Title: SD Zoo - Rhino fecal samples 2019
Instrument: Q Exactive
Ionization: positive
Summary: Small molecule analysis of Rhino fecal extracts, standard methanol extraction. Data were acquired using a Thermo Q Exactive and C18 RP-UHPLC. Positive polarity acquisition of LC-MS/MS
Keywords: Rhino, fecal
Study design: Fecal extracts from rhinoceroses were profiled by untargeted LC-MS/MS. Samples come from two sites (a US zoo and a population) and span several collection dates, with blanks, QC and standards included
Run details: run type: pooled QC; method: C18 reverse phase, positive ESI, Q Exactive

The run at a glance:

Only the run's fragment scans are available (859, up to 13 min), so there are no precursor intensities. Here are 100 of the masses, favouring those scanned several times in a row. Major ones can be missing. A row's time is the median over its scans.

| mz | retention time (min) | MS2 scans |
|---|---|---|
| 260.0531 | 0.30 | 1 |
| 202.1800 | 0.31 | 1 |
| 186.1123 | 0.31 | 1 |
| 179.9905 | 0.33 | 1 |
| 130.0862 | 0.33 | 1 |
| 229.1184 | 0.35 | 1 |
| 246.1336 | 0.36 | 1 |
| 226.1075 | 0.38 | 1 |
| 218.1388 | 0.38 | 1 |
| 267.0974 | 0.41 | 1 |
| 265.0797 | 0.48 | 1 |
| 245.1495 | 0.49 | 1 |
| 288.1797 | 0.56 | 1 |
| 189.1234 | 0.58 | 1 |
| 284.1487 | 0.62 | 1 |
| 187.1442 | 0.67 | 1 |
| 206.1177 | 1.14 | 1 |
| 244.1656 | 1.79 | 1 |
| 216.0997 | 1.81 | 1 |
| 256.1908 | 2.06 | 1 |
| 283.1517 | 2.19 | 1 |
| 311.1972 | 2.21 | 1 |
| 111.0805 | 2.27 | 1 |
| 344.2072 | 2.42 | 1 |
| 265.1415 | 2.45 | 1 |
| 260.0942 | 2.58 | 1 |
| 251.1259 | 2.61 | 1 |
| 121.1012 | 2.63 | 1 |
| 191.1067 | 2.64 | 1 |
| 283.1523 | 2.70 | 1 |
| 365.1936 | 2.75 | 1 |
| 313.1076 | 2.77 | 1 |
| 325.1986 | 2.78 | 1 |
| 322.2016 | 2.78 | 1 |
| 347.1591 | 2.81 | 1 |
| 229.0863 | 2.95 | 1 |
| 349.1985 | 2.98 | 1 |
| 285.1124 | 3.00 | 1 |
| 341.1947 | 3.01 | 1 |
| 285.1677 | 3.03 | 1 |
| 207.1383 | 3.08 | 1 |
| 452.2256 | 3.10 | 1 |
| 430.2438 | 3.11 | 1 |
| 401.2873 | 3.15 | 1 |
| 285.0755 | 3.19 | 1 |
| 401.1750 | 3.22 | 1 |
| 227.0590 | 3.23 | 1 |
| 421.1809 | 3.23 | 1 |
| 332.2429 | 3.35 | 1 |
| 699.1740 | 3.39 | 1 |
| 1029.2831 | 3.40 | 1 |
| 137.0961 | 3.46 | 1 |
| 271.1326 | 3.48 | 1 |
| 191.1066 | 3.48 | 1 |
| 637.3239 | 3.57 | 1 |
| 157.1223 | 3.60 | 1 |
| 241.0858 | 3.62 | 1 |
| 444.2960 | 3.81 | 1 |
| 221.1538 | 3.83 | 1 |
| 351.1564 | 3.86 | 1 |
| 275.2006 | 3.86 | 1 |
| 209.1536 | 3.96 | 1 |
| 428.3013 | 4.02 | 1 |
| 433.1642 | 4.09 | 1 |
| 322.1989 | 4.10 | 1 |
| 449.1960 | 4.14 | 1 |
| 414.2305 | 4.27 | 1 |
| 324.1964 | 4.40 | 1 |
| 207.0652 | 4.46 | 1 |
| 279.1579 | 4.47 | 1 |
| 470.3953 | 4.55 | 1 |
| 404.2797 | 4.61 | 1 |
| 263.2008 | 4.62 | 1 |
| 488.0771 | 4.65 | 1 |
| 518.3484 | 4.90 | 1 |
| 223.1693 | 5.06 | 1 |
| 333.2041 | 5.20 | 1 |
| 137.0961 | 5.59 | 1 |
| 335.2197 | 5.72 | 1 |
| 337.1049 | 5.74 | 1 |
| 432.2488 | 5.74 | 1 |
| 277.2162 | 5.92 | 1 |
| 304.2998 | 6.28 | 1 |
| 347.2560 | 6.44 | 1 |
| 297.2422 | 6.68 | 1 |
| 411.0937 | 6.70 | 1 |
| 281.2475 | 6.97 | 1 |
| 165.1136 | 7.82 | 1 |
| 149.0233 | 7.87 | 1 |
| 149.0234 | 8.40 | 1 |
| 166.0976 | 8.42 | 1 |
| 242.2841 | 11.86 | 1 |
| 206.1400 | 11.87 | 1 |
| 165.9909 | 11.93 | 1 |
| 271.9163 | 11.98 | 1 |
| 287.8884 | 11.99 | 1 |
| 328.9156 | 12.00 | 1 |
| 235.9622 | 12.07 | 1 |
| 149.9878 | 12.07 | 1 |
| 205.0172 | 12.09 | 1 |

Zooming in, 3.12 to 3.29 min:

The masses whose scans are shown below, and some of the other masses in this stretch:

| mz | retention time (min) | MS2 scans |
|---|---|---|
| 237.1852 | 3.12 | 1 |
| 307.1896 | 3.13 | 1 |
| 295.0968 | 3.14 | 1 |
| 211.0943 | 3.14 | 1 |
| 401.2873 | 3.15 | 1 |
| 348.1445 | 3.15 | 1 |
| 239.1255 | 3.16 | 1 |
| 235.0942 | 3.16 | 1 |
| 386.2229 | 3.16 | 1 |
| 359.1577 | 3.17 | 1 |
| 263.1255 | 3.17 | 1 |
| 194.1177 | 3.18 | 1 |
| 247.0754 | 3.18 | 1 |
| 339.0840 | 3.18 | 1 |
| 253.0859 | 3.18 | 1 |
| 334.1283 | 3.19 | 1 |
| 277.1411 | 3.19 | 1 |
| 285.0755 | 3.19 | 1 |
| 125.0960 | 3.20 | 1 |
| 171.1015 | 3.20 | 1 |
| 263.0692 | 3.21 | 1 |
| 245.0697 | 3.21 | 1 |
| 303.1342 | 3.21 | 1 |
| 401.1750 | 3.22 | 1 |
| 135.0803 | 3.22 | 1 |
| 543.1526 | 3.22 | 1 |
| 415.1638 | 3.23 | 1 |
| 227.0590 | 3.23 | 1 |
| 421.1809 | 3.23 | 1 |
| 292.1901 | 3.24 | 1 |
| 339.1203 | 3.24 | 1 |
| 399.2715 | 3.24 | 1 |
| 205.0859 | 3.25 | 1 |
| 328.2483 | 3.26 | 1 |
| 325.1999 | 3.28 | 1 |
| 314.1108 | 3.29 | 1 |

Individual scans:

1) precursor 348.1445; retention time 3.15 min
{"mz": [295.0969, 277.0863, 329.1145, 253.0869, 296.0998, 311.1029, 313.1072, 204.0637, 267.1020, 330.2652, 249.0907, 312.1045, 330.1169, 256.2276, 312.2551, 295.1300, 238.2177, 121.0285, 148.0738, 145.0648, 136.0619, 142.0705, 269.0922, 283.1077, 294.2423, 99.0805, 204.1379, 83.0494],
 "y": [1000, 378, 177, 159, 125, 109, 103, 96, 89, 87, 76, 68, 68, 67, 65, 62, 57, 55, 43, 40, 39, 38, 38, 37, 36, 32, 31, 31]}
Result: C18H22NO6+; most likely C18H18O6 as [M+NH4]+. No structure assigned. Confidence 0.84.
Structure candidates for C18H18O6 [M+NH4]+, most likely first:
O=C(O)CCc1ccc(O)c(-c2cc(CCC(=O)O)ccc2O)c1: 0.12
other: 0.88
Assigned peaks:
121.0285 C7H5O2+
249.0907 C17H13O2+
253.0869 C16H13O3+
267.1020 C17H15O3+
277.0863 C18H13O3+
295.0969 C18H15O4+
313.1072 C18H17O5+

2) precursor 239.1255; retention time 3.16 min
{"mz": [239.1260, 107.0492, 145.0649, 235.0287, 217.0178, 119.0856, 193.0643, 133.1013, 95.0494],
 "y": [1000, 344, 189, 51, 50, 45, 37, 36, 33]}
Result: Tentative composition C11H20NaO4+. A better scan would help confirm this. Confidence 0.71.
Assigned peaks:
95.0494 C6H7O+
107.0492 C7H7O+
119.0856 C9H11+
133.1013 C10H13+
239.1260 C11H20NaO4+ (precursor)

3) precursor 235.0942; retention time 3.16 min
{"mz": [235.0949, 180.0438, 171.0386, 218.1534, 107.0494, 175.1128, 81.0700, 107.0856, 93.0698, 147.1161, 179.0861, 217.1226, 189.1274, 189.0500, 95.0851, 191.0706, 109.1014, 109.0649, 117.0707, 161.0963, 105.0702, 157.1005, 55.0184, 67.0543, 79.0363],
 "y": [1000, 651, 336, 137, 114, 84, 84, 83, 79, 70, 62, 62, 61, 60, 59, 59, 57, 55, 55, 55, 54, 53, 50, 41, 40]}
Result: The ion is C11H16NaO4+. Another ion of the same compound would help confirm this.

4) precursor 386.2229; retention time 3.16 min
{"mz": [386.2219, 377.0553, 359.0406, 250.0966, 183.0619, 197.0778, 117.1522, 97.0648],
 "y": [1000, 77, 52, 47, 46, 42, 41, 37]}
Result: Tentative composition C25H28N3O+. A better scan would help confirm this.

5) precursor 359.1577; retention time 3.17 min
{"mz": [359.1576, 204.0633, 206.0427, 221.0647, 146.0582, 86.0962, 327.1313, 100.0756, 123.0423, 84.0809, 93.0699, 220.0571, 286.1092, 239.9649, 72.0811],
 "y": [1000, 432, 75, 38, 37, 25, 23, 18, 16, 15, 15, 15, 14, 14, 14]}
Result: Tentative composition C17H24N2NaO5+. Confidence 0.62.
Assigned peaks:
86.0962 C5H12N+
100.0756 C5H10NO+
146.0582 C7H9NNaO+
204.0633 C9H11NNaO3+
206.0427 C8H9NNaO4+
327.1313 C16H20N2NaO4+
359.1576 C17H24N2NaO5+ (precursor)

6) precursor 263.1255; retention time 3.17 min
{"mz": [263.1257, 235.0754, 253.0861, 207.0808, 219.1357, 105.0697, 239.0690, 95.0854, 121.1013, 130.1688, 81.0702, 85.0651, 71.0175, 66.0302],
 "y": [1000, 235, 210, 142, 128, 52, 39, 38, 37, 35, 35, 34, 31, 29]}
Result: Tentative composition C13H20NaO4+. A better scan would help confirm this.

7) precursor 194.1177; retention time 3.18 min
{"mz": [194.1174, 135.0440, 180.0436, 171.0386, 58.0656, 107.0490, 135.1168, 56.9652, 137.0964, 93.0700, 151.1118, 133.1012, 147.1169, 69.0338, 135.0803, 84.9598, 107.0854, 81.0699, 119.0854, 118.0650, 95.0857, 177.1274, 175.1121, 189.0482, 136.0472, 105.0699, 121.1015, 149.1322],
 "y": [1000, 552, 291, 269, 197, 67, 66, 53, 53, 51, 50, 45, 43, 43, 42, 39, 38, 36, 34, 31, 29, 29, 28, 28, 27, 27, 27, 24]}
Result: C11H16NO2+; most likely C11H16NO2 as [M]+. No structure assigned. Confidence 0.76.
Structure candidates for C11H16NO2 [M]+, most likely first:
(4-carboxyphenyl)methyl-trimethylazanium, C[N+](C)(C)Cc1ccc(C(=O)O)cc1: 0.45
other: 0.55
Assigned peaks:
58.0656 C3H8N+
69.0338 C4H5O+
81.0699 C6H9+
93.0700 C7H9+
95.0857 C7H11+
105.0699 C8H9+
107.0490 C7H7O+
107.0854 C8H11+
118.0650 C8H8N+
119.0854 C9H11+
121.1015 C9H13+
133.1012 C10H13+
135.0440 C8H7O2+
135.0803 C9H11O+
135.1168 C10H15+
137.0964 C9H13O+
151.1118 C10H15O+
194.1174 C11H16NO2+ (precursor)

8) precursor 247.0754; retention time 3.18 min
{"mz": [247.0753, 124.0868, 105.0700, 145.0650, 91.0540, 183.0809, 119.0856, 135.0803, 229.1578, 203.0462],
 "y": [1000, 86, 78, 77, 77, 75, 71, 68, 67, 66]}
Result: Tentative composition C17H11O2+. Another ion of the same compound would help confirm this.

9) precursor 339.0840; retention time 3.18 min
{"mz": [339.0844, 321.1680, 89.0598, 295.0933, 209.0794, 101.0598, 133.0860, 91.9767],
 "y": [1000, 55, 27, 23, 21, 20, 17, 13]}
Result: Tentative composition C17H16NaO6+.

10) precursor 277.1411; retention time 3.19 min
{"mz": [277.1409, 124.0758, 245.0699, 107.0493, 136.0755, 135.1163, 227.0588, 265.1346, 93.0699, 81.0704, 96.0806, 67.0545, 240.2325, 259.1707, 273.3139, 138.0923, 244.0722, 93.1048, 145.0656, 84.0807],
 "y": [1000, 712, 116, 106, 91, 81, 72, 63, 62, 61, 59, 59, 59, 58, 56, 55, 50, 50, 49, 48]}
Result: Tentative composition C14H22NaO4+. Another ion of the same compound would help confirm this.

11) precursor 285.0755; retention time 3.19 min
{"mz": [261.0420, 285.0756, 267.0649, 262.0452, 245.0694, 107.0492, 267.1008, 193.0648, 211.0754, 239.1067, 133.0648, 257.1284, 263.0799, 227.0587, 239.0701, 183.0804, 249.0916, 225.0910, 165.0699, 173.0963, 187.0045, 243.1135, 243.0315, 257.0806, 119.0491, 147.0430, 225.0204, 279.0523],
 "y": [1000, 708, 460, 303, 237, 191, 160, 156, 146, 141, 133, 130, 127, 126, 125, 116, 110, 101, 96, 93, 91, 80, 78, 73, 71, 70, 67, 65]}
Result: The ion is C16H13O5+. A better scan would help confirm this.

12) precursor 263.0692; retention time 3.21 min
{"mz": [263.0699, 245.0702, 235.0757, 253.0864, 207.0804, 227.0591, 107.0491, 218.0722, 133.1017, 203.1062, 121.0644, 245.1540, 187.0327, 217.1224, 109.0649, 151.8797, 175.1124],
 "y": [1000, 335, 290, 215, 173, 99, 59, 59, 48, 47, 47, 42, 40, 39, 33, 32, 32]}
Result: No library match. No confident formula. By mass alone: 109.0649 C7H9O+, 107.0491 C7H7O+.

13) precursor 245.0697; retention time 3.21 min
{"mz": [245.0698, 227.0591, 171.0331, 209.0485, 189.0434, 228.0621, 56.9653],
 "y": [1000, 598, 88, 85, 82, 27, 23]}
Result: Likely metal adduct ion. Confidence 0.92.

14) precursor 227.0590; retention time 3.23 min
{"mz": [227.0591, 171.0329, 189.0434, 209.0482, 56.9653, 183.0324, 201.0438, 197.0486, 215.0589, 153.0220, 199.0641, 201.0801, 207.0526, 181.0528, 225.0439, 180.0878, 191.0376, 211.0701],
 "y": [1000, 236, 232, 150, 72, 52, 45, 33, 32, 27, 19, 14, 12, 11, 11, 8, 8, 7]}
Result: Likely metal adduct ion. Confidence 0.97.

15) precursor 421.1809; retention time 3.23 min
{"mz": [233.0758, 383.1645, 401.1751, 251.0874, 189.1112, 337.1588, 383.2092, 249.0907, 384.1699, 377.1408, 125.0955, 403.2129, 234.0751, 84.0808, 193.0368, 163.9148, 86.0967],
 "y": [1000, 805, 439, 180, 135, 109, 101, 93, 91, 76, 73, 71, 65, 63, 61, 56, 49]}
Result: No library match. No confident formula. Losses from the precursor: HF to 401.1751. By mass alone: 84.0808 C5H10N+.

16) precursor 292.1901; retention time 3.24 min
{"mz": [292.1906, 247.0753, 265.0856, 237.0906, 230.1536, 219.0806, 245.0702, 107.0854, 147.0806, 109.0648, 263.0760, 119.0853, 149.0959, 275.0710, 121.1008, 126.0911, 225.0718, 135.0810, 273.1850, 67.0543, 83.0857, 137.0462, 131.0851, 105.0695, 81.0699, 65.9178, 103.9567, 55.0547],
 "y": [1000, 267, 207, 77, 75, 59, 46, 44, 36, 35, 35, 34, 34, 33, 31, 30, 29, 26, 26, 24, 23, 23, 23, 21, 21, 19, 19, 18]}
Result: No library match. No confident formula. By mass alone: 149.0959 C10H13O+, 137.0462 C5H5N4O+, 135.0810 C9H11O+, 126.0911 C7H12NO+, 121.1008 C9H13+, 119.0853 C9H11+, 109.0648 C7H9O+, 107.0854 C8H11+, 105.0695 C8H9+, 83.0857 C6H11+, 81.0699 C6H9+, 67.0543 C5H7+, 55.0547 C4H7+.

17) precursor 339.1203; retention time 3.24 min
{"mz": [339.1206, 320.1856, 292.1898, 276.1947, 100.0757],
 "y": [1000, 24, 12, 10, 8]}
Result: Tentative composition C18H20NaO5+. A better scan would help confirm this.

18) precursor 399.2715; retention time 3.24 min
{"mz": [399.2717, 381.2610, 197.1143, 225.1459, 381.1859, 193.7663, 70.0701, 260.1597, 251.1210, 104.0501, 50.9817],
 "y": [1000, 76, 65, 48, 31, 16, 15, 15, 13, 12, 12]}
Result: Tentative composition C20H40NaO6+. A better scan would help confirm this. Confidence 0.80.
Assigned peaks:
197.1143 C9H18NaO3+
225.1459 C11H22NaO3+
381.2610 C20H38NaO5+
399.2717 C20H40NaO6+ (precursor)

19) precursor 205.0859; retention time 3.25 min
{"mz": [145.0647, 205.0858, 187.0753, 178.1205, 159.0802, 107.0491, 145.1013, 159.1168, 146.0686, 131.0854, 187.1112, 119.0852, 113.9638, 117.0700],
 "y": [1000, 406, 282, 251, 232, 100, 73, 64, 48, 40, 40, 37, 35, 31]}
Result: The ion is C12H13O3+. Confidence 1.00.
Structure candidates for C12H12O3 [M+H]+, most likely first:
3-(3-oxo-1,2-dihydroinden-5-yl)propanoic acid, O=C(O)CCc1ccc2c(c1)C(=O)CC2: 0.04
2-(6-methyl-3-oxo-1,2-dihydroinden-1-yl)acetic acid, Cc1ccc2c(c1)C(CC(=O)O)CC2=O: 0.04
2-(5-methyl-3-oxo-1,2-dihydroinden-1-yl)acetic acid, Cc1ccc2c(c1)C(=O)CC2CC(=O)O: 0.03
other: 0.89
Assigned peaks:
107.0491 C7H7O+
131.0854 C10H11+
145.0647 C10H9O+
159.0802 C11H11O+
187.0753 C12H11O2+
205.0858 C12H13O3+ (precursor)

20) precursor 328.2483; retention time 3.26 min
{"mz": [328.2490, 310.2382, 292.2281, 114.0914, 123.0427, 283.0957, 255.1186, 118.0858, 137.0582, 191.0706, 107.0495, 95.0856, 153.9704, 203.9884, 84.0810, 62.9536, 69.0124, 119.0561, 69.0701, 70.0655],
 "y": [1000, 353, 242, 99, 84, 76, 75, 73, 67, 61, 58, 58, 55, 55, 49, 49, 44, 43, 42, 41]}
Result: The ion is C18H34NO4+. Confidence 0.95.
Assigned peaks:
69.0701 C5H9+
70.0655 C4H8N+
84.0810 C5H10N+
95.0856 C7H11+
107.0495 C7H7O+
114.0914 C6H12NO+
118.0858 C5H12NO2+
292.2281 C18H30NO2+
310.2382 C18H32NO3+
328.2490 C18H34NO4+ (precursor)

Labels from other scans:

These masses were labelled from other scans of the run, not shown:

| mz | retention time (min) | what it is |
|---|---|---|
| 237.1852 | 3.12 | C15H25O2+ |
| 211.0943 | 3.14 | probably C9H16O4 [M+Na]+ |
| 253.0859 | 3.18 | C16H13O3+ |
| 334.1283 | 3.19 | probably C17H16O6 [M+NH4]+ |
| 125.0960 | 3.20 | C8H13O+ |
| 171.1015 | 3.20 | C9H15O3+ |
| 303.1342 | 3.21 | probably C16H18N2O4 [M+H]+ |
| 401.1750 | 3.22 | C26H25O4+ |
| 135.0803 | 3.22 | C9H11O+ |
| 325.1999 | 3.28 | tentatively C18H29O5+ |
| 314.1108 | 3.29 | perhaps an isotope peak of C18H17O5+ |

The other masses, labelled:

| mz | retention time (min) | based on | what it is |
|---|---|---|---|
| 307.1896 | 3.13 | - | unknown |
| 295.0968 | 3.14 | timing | probably [M+H-2H2O]+ of the molecule that gives 348.1445 (C18H18O6) |
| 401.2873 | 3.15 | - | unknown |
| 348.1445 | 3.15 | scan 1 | probably C18H18O6 [M+NH4]+ |
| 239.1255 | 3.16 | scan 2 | tentatively C11H20NaO4+ |
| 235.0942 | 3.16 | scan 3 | probably C11H16NaO4+ |
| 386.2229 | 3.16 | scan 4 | tentatively C25H28N3O+ |
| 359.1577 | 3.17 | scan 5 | tentatively C17H24N2NaO5+ |
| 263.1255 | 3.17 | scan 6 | tentatively C13H20NaO4+ |
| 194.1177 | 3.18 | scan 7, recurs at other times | probably C11H16NO2 [M]+ (perhaps background, or a peak's tail) |
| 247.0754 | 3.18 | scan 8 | tentatively C17H11O2+ |
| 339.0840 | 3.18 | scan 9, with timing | probably [M+Na]+ of the molecule that gives 334.1283 (C17H16O6) |
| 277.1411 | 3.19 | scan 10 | tentatively C14H22NaO4+ |
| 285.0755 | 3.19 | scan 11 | probably C16H13O5+ |
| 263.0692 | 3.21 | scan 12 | unknown |
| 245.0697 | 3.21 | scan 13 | probably a metal adduct ion |
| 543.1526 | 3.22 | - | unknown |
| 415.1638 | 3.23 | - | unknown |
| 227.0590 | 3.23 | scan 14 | probably a metal adduct ion |
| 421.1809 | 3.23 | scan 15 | unknown |
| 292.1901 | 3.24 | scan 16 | unknown |
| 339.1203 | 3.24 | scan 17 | tentatively C18H20NaO5+ |
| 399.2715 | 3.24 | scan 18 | tentatively C20H40NaO6+ |
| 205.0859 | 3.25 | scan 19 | C12H13O3+ |
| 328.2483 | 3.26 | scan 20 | C18H34NO4+ |

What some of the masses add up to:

- At 3.15 min, 2 masses probably come from one molecule, C18H18O6: 348.1445 [M+NH4]+ and 295.0968 [M+H-2H2O]+.
- At 3.19 min, 2 masses probably come from one molecule, C17H16O6: 334.1283 [M+NH4]+ and 339.0840 [M+Na]+.